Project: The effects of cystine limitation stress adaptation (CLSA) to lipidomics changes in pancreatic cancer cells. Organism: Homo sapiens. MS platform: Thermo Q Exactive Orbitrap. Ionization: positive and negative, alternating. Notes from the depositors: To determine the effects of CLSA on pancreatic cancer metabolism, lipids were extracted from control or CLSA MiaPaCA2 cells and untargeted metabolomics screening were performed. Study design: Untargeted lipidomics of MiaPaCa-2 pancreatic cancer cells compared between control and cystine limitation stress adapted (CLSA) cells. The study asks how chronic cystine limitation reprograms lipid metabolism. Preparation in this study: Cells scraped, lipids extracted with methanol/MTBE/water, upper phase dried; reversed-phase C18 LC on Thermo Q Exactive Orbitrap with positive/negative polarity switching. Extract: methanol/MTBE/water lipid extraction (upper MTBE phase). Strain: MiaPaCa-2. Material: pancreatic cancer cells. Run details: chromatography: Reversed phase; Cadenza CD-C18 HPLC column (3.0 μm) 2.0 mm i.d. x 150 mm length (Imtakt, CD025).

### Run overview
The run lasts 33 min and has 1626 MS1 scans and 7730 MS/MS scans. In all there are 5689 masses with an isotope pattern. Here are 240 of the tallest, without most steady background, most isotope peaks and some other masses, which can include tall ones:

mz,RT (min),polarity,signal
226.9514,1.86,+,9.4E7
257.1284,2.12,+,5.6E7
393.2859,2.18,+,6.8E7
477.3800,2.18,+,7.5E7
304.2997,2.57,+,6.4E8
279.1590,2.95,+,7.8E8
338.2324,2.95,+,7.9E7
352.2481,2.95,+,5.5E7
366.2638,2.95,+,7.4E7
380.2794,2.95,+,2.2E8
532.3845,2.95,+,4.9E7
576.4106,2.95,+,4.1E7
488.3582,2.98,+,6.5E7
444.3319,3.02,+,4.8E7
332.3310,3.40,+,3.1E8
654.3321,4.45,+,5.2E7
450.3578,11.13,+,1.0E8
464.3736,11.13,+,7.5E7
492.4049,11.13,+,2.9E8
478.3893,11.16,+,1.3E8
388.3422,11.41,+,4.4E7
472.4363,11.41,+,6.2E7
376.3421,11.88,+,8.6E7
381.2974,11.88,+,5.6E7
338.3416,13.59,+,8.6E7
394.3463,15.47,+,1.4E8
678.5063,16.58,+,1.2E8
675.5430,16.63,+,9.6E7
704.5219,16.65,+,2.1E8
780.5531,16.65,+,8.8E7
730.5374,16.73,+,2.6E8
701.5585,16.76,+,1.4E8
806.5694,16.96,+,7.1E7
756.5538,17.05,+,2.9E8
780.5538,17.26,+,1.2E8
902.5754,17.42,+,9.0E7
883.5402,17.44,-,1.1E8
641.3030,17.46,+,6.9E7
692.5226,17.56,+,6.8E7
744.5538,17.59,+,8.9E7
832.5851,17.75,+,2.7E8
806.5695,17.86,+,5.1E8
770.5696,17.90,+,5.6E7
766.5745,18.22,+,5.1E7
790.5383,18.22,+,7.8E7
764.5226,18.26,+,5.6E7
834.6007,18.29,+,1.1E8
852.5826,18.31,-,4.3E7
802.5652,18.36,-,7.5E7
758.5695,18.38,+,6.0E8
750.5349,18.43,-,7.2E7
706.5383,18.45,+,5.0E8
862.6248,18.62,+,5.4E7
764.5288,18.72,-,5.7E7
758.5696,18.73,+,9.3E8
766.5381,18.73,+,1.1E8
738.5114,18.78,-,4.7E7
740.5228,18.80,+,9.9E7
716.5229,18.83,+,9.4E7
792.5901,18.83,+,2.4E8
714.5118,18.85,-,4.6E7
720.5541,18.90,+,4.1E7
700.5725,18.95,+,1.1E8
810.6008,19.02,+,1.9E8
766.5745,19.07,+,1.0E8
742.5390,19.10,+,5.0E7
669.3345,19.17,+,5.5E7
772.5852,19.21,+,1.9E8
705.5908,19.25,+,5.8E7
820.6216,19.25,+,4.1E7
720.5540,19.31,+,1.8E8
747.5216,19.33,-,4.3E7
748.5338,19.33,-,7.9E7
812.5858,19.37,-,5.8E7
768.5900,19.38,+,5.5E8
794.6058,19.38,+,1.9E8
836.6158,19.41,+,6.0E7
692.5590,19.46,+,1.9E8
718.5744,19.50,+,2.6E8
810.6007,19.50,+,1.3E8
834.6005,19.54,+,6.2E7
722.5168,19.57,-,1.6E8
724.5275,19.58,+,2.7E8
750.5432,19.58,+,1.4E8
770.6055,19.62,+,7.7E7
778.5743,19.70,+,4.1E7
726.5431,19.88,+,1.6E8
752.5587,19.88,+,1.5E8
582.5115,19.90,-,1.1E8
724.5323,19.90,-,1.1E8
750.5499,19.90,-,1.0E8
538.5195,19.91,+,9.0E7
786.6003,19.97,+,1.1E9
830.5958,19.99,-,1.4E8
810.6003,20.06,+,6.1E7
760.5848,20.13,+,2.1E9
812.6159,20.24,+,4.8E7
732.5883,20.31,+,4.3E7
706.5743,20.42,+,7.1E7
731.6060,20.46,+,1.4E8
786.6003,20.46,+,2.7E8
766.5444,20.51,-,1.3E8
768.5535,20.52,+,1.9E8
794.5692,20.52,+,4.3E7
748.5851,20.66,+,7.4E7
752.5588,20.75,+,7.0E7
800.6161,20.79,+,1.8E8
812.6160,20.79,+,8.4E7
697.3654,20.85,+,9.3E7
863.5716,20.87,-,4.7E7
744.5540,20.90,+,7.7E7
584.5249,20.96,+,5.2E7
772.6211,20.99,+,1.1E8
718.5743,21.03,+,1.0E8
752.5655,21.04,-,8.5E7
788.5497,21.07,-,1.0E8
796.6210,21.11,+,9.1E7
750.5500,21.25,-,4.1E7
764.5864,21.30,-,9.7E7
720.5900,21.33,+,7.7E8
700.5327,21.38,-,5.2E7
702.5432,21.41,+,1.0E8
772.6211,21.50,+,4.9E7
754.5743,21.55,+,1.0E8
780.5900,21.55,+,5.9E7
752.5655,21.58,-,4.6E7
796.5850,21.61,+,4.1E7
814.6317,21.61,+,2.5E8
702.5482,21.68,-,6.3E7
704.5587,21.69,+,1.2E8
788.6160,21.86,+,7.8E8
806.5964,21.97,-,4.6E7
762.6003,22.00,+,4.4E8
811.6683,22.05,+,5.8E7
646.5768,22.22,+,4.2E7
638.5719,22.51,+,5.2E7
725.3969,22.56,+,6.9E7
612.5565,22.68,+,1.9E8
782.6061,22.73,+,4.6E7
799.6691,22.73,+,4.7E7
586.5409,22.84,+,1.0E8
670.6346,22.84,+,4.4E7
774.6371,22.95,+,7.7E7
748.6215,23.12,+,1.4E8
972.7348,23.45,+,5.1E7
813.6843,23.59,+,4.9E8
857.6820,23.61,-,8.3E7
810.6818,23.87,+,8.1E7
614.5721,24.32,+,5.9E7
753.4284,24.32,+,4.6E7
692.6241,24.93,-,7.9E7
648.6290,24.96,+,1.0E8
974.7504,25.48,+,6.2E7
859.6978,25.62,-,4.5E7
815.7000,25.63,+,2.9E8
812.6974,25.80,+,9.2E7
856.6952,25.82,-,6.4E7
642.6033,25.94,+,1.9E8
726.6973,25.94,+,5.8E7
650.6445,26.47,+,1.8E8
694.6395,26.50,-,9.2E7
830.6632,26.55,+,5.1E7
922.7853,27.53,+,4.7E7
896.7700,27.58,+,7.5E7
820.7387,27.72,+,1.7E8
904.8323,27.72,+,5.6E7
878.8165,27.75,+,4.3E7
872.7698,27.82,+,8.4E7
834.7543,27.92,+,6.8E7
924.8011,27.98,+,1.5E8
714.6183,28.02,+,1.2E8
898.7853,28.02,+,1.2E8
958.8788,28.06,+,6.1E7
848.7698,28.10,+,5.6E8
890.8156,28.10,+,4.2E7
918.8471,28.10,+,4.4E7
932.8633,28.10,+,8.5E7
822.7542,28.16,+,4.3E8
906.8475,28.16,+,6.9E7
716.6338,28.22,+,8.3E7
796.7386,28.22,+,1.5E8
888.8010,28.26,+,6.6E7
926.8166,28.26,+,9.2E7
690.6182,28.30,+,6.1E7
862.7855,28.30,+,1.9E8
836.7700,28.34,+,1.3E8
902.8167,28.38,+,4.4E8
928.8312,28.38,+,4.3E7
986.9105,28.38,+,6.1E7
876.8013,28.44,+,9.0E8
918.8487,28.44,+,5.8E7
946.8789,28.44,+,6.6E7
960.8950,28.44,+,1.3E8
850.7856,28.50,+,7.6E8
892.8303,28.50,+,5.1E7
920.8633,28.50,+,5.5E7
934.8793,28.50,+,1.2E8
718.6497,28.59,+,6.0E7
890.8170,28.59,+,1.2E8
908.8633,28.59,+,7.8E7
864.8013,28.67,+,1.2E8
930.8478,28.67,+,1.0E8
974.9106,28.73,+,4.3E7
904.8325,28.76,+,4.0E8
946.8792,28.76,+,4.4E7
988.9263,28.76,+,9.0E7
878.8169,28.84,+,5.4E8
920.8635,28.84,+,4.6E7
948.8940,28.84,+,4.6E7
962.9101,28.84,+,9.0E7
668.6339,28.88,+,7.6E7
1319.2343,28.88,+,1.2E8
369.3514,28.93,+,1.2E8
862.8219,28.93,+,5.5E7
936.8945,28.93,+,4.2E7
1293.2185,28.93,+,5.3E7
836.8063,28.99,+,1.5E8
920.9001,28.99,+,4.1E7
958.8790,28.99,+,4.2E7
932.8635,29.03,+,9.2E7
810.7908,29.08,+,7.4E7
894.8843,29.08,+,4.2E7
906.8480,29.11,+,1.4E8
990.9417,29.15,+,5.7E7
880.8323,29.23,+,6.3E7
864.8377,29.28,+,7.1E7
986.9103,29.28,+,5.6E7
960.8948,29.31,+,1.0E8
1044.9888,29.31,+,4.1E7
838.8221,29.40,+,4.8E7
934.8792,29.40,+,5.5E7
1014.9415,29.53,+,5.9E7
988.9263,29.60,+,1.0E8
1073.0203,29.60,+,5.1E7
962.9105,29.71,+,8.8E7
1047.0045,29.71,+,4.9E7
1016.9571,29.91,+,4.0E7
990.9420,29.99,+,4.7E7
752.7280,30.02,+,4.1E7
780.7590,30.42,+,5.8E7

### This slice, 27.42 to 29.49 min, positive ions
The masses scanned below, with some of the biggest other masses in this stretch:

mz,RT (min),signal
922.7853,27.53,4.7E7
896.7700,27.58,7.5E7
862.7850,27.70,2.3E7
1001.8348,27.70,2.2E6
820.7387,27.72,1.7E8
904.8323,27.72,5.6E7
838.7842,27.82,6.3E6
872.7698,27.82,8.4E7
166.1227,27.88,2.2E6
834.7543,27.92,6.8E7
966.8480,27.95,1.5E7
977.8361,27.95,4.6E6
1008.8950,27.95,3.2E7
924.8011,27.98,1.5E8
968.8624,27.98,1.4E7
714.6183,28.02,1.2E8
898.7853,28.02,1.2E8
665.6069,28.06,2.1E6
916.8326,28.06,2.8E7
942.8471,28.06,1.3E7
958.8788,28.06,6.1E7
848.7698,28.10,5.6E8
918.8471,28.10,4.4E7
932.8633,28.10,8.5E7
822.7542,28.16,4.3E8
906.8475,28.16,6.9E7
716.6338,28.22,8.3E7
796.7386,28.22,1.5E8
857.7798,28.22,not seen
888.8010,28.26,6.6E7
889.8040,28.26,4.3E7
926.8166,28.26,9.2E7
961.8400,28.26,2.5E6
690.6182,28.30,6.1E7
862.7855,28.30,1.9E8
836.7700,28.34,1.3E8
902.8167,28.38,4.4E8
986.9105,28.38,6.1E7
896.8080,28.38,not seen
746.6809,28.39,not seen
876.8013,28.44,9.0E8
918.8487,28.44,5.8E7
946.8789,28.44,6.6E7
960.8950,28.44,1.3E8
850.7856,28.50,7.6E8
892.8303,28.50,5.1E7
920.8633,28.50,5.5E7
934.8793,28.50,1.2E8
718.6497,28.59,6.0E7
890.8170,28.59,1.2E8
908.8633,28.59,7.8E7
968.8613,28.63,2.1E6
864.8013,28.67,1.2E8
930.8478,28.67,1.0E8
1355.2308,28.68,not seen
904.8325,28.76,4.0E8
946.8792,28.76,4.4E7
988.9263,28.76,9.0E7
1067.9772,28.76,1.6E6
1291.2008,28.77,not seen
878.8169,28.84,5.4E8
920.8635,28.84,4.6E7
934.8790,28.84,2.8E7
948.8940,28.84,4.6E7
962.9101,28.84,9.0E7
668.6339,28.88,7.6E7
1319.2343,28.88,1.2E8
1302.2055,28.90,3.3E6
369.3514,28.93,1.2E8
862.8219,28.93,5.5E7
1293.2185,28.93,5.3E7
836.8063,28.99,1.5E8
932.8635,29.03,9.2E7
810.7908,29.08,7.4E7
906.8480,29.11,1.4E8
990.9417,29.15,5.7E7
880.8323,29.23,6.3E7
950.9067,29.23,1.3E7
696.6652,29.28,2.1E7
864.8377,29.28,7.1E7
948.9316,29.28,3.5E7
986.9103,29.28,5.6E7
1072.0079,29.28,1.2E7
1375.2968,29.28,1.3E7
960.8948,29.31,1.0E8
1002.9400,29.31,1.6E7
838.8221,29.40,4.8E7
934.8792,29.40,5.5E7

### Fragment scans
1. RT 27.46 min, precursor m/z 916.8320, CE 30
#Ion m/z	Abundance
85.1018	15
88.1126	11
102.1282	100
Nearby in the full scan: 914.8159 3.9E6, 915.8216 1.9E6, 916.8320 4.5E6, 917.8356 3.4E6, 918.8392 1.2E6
Ion formula C58H110NO6+; adduct and structure open. Likely class: Glycerolipids.
Annotated peaks: 85.1018 = C6H13+

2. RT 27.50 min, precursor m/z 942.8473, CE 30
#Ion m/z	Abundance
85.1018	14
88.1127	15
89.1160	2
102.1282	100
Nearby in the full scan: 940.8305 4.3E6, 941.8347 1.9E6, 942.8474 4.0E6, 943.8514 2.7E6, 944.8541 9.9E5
By mass alone: 102.1282 C6H16N+, 88.1127 C5H14N+, 85.1018 C6H13+.

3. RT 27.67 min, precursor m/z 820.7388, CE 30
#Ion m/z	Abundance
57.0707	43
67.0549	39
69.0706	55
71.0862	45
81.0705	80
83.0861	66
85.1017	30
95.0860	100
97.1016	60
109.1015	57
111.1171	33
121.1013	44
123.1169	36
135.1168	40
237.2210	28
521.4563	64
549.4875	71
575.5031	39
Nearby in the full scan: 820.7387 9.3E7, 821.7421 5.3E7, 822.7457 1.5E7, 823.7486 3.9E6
Level 3: TG 48:2 | C51H94O6 | [M+NH4]+. Sum composition; the individual chains are not resolved.
Annotated peaks: 57.0707 = C4H9+ | 67.0549 = C5H7+ | 69.0706 = C5H9+ | 71.0862 = C5H11+ | 81.0705 = C6H9+ | 83.0861 = C6H11+ | 85.1017 = C6H13+ | 95.0860 = C7H11+ | 97.1016 = C7H13+ | 109.1015 = C8H13+ | 111.1171 = C8H15+ | 121.1013 = C9H13+ | 123.1169 = C9H15+ | 135.1168 = C10H15+ | 237.2210 = C16H29O+ | 521.4563 = C33H61O4+ | 549.4875 = C35H65O4+ | 575.5031 = C37H67O4+

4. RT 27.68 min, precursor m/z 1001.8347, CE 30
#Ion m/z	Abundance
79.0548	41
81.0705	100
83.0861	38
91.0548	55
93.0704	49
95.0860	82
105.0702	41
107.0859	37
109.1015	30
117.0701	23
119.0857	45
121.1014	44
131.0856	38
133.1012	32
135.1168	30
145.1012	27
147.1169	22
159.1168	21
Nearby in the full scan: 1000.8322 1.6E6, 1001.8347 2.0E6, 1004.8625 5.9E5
Tentative composition C65H110NO6+.

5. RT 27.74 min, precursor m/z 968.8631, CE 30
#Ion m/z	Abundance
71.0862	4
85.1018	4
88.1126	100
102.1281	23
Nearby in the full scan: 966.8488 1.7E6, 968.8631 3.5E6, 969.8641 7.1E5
Tentative composition C62H114NO6+.

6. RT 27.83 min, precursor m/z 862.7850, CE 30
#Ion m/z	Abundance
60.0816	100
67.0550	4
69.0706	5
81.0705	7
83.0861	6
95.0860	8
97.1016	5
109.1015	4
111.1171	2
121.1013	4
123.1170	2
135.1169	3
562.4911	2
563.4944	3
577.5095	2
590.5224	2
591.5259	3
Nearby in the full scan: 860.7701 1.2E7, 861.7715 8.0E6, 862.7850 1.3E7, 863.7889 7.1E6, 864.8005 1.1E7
Tentative composition C54H104NO6+.
Annotated peaks: 69.0706 = C5H9+ | 81.0705 = C6H9+ | 83.0861 = C6H11+ | 95.0860 = C7H11+ | 97.1016 = C7H13+ | 109.1015 = C8H13+ | 121.1013 = C9H13+

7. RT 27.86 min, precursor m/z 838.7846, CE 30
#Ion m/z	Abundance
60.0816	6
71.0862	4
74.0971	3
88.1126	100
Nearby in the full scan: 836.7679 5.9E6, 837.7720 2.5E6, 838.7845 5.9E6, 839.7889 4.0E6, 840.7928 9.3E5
Tentative composition C52H104NO6+.

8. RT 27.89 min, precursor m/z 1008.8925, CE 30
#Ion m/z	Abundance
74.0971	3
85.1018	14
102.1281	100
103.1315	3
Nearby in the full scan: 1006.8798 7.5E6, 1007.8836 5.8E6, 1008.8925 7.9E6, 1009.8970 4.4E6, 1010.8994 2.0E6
Tentative composition C65H118NO6+.
Annotated peaks: 85.1018 = C6H13+

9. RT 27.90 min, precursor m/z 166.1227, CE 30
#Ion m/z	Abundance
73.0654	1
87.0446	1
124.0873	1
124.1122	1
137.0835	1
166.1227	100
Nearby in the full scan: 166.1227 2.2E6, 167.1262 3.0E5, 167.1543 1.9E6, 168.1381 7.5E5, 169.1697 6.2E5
Tentative composition C10H16NO+.

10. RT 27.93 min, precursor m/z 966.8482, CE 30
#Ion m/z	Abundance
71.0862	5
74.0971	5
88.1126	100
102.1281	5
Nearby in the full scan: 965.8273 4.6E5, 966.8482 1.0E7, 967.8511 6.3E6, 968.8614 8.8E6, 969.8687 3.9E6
Tentative composition C62H112NO6+.
Annotated peaks: 71.0862 = C5H11+

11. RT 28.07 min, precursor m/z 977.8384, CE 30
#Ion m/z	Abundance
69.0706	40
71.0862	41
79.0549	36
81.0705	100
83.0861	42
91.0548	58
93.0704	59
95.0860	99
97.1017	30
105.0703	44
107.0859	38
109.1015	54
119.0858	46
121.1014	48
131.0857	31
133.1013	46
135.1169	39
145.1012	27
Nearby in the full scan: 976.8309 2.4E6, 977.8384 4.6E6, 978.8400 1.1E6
Tentative composition C63H110NO6+.

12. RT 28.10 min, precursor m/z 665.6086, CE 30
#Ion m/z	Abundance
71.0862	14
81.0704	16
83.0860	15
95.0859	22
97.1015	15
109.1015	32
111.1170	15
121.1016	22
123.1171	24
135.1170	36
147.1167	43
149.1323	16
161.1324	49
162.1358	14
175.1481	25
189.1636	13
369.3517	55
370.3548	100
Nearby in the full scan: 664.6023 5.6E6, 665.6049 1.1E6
Tentative composition C45H78NO2+. What was isolated is the M+1 isotope of that ion.

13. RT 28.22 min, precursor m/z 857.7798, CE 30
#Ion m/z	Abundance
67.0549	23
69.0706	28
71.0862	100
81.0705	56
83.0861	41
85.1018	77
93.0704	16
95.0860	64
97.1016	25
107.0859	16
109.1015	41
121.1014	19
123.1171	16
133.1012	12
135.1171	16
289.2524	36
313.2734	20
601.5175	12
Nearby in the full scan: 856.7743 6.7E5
By mass alone: 135.1171 C10H15+, 133.1012 C10H13+, 123.1171 C9H15+, 121.1014 C9H13+, 109.1015 C8H13+, 107.0859 C8H11+, 97.1016 C7H13+, 95.0860 C7H11+, 93.0704 C7H9+, 85.1018 C6H13+, 83.0861 C6H11+, 81.0705 C6H9+, 71.0862 C5H11+, 69.0706 C5H9+, 67.0549 C5H7+.

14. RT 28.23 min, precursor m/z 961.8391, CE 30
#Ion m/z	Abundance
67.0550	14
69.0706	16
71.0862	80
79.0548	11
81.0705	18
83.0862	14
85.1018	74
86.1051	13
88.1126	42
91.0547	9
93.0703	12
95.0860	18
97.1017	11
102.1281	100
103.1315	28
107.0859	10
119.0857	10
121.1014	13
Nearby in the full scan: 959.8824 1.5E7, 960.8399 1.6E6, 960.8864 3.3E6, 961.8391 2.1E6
By mass alone: 121.1014 C9H13+, 119.0857 C9H11+, 107.0859 C8H11+, 102.1281 C6H16N+, 97.1017 C7H13+, 95.0860 C7H11+, 93.0703 C7H9+, 91.0547 C7H7+, 88.1126 C5H14N+, 85.1018 C6H13+, 83.0862 C6H11+, 81.0705 C6H9+, 79.0548 C6H7+, 71.0862 C5H11+, 69.0706 C5H9+, 67.0550 C5H7+.

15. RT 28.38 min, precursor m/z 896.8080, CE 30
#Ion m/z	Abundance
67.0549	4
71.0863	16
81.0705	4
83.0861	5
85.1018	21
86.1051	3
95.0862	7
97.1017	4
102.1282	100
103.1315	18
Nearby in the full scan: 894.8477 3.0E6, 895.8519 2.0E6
By mass alone: 102.1282 C6H16N+, 95.0862 C7H11+, 85.1018 C6H13+, 71.0863 C5H11+.

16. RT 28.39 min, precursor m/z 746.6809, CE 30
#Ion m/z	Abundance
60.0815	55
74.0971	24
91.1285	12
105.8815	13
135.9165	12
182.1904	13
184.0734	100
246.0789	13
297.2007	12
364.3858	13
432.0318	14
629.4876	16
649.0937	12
By mass alone: 74.0971 C4H12N+, 60.0815 C3H10N+.

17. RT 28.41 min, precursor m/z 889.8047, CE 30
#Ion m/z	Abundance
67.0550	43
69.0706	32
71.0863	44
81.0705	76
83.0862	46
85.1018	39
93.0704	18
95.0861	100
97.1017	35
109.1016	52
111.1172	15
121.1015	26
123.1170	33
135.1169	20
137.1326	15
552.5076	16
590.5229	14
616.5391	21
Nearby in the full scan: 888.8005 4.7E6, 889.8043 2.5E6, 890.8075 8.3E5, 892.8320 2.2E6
Tentative composition C56H106NO6+.

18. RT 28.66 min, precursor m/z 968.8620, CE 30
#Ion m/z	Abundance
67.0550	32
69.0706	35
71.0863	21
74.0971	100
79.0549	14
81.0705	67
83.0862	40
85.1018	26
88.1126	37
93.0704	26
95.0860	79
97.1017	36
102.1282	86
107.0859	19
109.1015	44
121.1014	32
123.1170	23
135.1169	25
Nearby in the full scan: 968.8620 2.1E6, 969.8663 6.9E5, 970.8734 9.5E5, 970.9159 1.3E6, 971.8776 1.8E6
Tentative composition C62H114NO6+.
Annotated peaks: 67.0550 = C5H7+ | 69.0706 = C5H9+ | 71.0863 = C5H11+ | 79.0549 = C6H7+ | 81.0705 = C6H9+ | 83.0862 = C6H11+ | 85.1018 = C6H13+ | 93.0704 = C7H9+ | 95.0860 = C7H11+ | 97.1017 = C7H13+ | 107.0859 = C8H11+ | 109.1015 = C8H13+ | 121.1014 = C9H13+ | 123.1170 = C9H15+ | 135.1169 = C10H15+

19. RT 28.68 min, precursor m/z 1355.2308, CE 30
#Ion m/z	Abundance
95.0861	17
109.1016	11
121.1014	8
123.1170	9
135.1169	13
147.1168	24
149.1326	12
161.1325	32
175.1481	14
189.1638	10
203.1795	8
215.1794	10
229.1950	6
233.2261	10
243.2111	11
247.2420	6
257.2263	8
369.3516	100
By mass alone: 161.1325 C12H17+, 149.1326 C11H17+, 147.1168 C11H15+, 135.1169 C10H15+, 123.1170 C9H15+, 121.1014 C9H13+, 109.1016 C8H13+, 95.0861 C7H11+.

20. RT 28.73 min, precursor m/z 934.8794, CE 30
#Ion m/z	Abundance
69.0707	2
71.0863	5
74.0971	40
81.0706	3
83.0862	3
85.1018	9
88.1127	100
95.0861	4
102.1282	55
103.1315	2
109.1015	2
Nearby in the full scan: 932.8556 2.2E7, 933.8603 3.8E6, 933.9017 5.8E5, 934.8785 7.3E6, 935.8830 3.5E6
Tentative composition C59H116NO6+.
Annotated peaks: 71.0863 = C5H11+ | 85.1018 = C6H13+

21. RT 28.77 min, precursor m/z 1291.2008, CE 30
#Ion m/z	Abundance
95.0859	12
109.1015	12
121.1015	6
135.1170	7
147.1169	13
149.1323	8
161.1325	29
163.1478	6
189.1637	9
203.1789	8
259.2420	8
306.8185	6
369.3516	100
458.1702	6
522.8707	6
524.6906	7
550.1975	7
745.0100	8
[2M+NH4]+ of C44H76O2; probably SE 28:1/16:1, CCCCCCC=CCCCCCCCC(=O)OC1CCC2(C)C(=CCC3C2CCC2(C)C(C(C)CCC(C)C(C)C)CCC32)C1 or a near isomer. Likely class: Steroids and steroid derivatives. This ion alone may not settle the call.
Annotated peaks: 95.0859 = C7H11+ | 109.1015 = C8H13+ | 121.1015 = C9H13+ | 135.1170 = C10H15+ | 147.1169 = C11H15+ | 149.1323 = C11H17+ | 161.1325 = C12H17+ | 163.1478 = C12H19+ | 189.1637 = C14H21+ | 203.1789 = C15H23+ | 259.2420 = C19H31+ | 369.3516 = C27H45+

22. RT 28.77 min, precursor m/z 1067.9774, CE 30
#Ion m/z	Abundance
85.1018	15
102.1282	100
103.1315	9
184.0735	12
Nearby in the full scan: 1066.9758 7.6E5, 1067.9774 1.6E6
Tentative composition C69H128NO6+. What was isolated is the M+1 isotope of that ion.

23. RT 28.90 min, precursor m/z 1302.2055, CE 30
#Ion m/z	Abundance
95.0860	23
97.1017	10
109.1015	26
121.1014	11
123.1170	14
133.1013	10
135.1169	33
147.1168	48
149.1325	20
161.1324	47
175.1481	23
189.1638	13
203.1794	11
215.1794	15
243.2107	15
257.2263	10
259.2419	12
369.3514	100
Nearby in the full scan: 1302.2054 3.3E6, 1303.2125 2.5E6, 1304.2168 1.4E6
Tentative composition C90H157O4+.
Annotated peaks: 95.0860 = C7H11+ | 97.1017 = C7H13+ | 109.1015 = C8H13+ | 121.1014 = C9H13+ | 123.1170 = C9H15+ | 133.1013 = C10H13+ | 135.1169 = C10H15+ | 147.1168 = C11H15+ | 149.1325 = C11H17+ | 161.1324 = C12H17+ | 175.1481 = C13H19+ | 189.1638 = C14H21+ | 203.1794 = C15H23+ | 215.1794 = C16H23+ | 243.2107 = C18H27+ | 257.2263 = C19H29+ | 259.2419 = C19H31+ | 369.3514 = C27H45+

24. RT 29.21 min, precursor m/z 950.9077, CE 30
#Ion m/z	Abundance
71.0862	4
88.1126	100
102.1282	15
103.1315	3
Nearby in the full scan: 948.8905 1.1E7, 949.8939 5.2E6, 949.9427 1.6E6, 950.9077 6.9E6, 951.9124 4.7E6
Tentative composition C60H120NO6+. Likely class: Glycerolipids.

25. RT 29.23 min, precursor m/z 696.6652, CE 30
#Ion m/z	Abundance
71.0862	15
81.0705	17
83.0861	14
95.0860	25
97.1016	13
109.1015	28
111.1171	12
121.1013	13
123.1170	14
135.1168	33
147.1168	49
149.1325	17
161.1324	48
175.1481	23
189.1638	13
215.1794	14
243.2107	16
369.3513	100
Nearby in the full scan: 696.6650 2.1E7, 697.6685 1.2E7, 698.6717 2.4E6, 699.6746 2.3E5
Level 3: CE 20:1 | C47H82O2 | [M+NH4]+. Double-bond position and branching are not determined.
Annotated peaks: 71.0862 = C5H11+ | 81.0705 = C6H9+ | 83.0861 = C6H11+ | 95.0860 = C7H11+ | 97.1016 = C7H13+ | 109.1015 = C8H13+ | 111.1171 = C8H15+ | 121.1013 = C9H13+ | 123.1170 = C9H15+ | 135.1168 = C10H15+ | 147.1168 = C11H15+ | 149.1325 = C11H17+ | 161.1324 = C12H17+ | 175.1481 = C13H19+ | 189.1638 = C14H21+ | 215.1794 = C16H23+ | 243.2107 = C18H27+ | 369.3513 = C27H45+

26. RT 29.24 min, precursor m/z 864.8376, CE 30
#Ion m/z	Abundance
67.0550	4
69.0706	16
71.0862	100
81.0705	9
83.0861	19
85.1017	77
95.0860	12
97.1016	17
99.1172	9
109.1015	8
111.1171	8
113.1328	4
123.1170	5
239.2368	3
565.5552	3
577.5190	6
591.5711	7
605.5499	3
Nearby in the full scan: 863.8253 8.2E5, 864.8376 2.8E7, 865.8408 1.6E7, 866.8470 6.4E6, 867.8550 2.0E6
Tentative composition C55H110NO5+.
Annotated peaks: 67.0550 = C5H7+ | 69.0706 = C5H9+ | 71.0862 = C5H11+ | 81.0705 = C6H9+ | 83.0861 = C6H11+ | 85.1017 = C6H13+ | 95.0860 = C7H11+ | 97.1016 = C7H13+ | 99.1172 = C7H15+ | 109.1015 = C8H13+ | 111.1171 = C8H15+ | 113.1328 = C8H17+ | 123.1170 = C9H15+ | 591.5711 = C39H75O3+

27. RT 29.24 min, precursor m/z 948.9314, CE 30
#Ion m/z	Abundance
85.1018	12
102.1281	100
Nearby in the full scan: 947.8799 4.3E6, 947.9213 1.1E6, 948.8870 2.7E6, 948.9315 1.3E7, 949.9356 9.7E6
By mass alone: 102.1281 C6H16N+, 85.1018 C6H13+.

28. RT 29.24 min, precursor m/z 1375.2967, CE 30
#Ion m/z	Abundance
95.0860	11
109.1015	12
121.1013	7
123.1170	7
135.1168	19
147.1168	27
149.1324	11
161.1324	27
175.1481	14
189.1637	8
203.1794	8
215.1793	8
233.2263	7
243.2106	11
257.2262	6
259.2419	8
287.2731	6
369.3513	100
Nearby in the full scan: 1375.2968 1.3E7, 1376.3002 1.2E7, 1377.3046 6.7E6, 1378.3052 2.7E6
Appears at about the same time as scan 25, and the two masses fit one molecule, C47H82O2, as [M+NH4]+ there and [2M+NH4]+ here. A weak lead: CE 20:1, C47H82O2, [2M+NH4]+. This ion alone may not settle the call.
Annotated peaks: 95.0860 = C7H11+ | 109.1015 = C8H13+ | 121.1013 = C9H13+ | 123.1170 = C9H15+ | 135.1168 = C10H15+ | 147.1168 = C11H15+ | 149.1324 = C11H17+ | 161.1324 = C12H17+ | 175.1481 = C13H19+ | 189.1637 = C14H21+ | 203.1794 = C15H23+ | 215.1793 = C16H23+ | 233.2263 = C17H29+ | 243.2106 = C18H27+ | 257.2262 = C19H29+ | 259.2419 = C19H31+ | 287.2731 = C21H35+ | 369.3513 = C27H45+

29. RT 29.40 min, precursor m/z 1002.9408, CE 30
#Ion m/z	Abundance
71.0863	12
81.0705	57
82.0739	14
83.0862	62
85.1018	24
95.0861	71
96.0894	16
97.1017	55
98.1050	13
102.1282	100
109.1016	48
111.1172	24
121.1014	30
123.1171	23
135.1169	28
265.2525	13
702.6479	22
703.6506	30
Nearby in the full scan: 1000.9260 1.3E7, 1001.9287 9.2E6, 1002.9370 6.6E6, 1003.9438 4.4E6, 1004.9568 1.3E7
Ion formula C64H124NO6+; adduct and structure open. Likely class: Glycerolipids.
Annotated peaks: 71.0863 = C5H11+ | 81.0705 = C6H9+ | 83.0862 = C6H11+ | 85.1018 = C6H13+ | 95.0861 = C7H11+ | 97.1017 = C7H13+ | 109.1016 = C8H13+ | 111.1172 = C8H15+ | 121.1014 = C9H13+ | 123.1171 = C9H15+ | 135.1169 = C10H15+ | 265.2525 = C18H33O+ | 703.6506 = C45H85NO4+•

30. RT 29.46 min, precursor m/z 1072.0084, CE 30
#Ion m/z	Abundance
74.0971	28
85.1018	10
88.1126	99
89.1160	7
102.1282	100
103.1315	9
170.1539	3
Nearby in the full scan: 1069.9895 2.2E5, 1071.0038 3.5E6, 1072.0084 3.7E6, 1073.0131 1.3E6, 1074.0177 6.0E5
By mass alone: 102.1282 C6H16N+, 88.1126 C5H14N+, 85.1018 C6H13+, 74.0971 C4H12N+.

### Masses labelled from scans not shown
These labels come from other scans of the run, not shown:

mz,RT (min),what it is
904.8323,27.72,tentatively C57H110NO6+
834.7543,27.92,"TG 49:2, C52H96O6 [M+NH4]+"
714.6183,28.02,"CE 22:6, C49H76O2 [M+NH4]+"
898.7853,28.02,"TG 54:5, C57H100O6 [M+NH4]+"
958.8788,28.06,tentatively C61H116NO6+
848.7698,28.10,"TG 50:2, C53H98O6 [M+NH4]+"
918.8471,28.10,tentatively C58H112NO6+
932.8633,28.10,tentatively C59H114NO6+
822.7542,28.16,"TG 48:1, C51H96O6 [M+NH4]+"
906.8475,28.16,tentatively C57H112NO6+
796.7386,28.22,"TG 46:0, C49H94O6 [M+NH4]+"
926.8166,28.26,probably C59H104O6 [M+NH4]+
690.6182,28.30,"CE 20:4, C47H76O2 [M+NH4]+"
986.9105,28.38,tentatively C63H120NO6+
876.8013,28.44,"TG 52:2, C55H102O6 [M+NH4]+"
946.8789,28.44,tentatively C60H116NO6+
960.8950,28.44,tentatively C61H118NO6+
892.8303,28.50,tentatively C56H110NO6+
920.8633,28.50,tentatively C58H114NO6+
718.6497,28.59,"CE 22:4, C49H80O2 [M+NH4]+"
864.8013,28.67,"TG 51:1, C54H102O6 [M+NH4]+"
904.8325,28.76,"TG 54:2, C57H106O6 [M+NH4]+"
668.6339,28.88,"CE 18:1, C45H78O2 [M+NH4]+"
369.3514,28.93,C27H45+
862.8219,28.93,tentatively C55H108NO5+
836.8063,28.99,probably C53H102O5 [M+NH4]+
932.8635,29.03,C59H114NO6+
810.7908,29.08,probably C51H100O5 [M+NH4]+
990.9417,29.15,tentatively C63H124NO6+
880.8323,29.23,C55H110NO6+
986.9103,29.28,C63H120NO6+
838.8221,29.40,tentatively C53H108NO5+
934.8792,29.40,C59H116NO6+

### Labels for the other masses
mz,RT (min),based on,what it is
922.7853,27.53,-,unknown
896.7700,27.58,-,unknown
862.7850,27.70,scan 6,tentatively C54H104NO6+
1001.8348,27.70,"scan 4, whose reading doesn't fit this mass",unknown
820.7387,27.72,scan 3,"TG 48:2, C51H94O6 [M+NH4]+"
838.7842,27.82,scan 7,tentatively C52H104NO6+
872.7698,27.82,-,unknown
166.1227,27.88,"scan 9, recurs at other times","tentatively C10H16NO+ (perhaps background, or a peak's tail)"
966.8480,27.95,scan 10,tentatively C62H112NO6+
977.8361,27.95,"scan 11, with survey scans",probably an isotope peak of 976.8320
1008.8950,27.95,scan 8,tentatively C65H118NO6+
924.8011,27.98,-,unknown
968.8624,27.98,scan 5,tentatively C62H114NO6+
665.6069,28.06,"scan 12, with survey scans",probably an isotope peak of 664.6021
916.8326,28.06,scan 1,C58H110NO6+
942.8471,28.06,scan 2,unknown
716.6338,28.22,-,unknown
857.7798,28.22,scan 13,unknown
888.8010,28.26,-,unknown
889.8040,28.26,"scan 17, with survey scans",probably an isotope peak of 888.8010
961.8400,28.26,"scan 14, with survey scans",probably an isotope peak of 960.8373
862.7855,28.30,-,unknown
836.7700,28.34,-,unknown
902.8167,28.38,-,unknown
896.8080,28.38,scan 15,unknown
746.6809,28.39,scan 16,unknown
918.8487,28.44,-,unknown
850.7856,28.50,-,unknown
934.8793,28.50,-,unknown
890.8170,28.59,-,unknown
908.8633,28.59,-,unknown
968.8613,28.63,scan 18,tentatively C62H114NO6+
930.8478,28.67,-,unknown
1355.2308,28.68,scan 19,unknown
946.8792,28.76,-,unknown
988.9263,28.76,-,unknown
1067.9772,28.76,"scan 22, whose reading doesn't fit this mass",unknown
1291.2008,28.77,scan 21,"likely SE 28:1/16:1 or an isomer, C44H76O2 [2M+NH4]+ (not in the survey scan, so doubtful)"
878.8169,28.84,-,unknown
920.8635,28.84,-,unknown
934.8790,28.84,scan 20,tentatively C59H116NO6+
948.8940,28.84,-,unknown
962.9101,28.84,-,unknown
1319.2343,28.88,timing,probably [2M+NH4]+ of the molecule that gives 668.6339 (CE 18:1)
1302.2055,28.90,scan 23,tentatively C90H157O4+
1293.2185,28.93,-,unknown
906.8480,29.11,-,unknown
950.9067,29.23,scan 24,tentatively C60H120NO6+
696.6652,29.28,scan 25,"CE 20:1, C47H82O2 [M+NH4]+"
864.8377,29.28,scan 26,tentatively C55H110NO5+
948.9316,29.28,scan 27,unknown
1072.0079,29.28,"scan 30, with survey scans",probably an isotope peak of 1071.0045
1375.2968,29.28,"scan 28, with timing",probably [2M+NH4]+ of the molecule that gives 696.6652 (CE 20:1)
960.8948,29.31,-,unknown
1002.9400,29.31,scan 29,C64H124NO6+

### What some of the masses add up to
- At 28.88 min, 2 masses probably come from one molecule, CE 18:1 (C45H78O2): 668.6339 [M+NH4]+ and 1319.2343 [2M+NH4]+.
- At 29.28 min, 2 masses probably come from one molecule, CE 20:1 (C47H82O2): 696.6652 [M+NH4]+ and 1375.2968 [2M+NH4]+.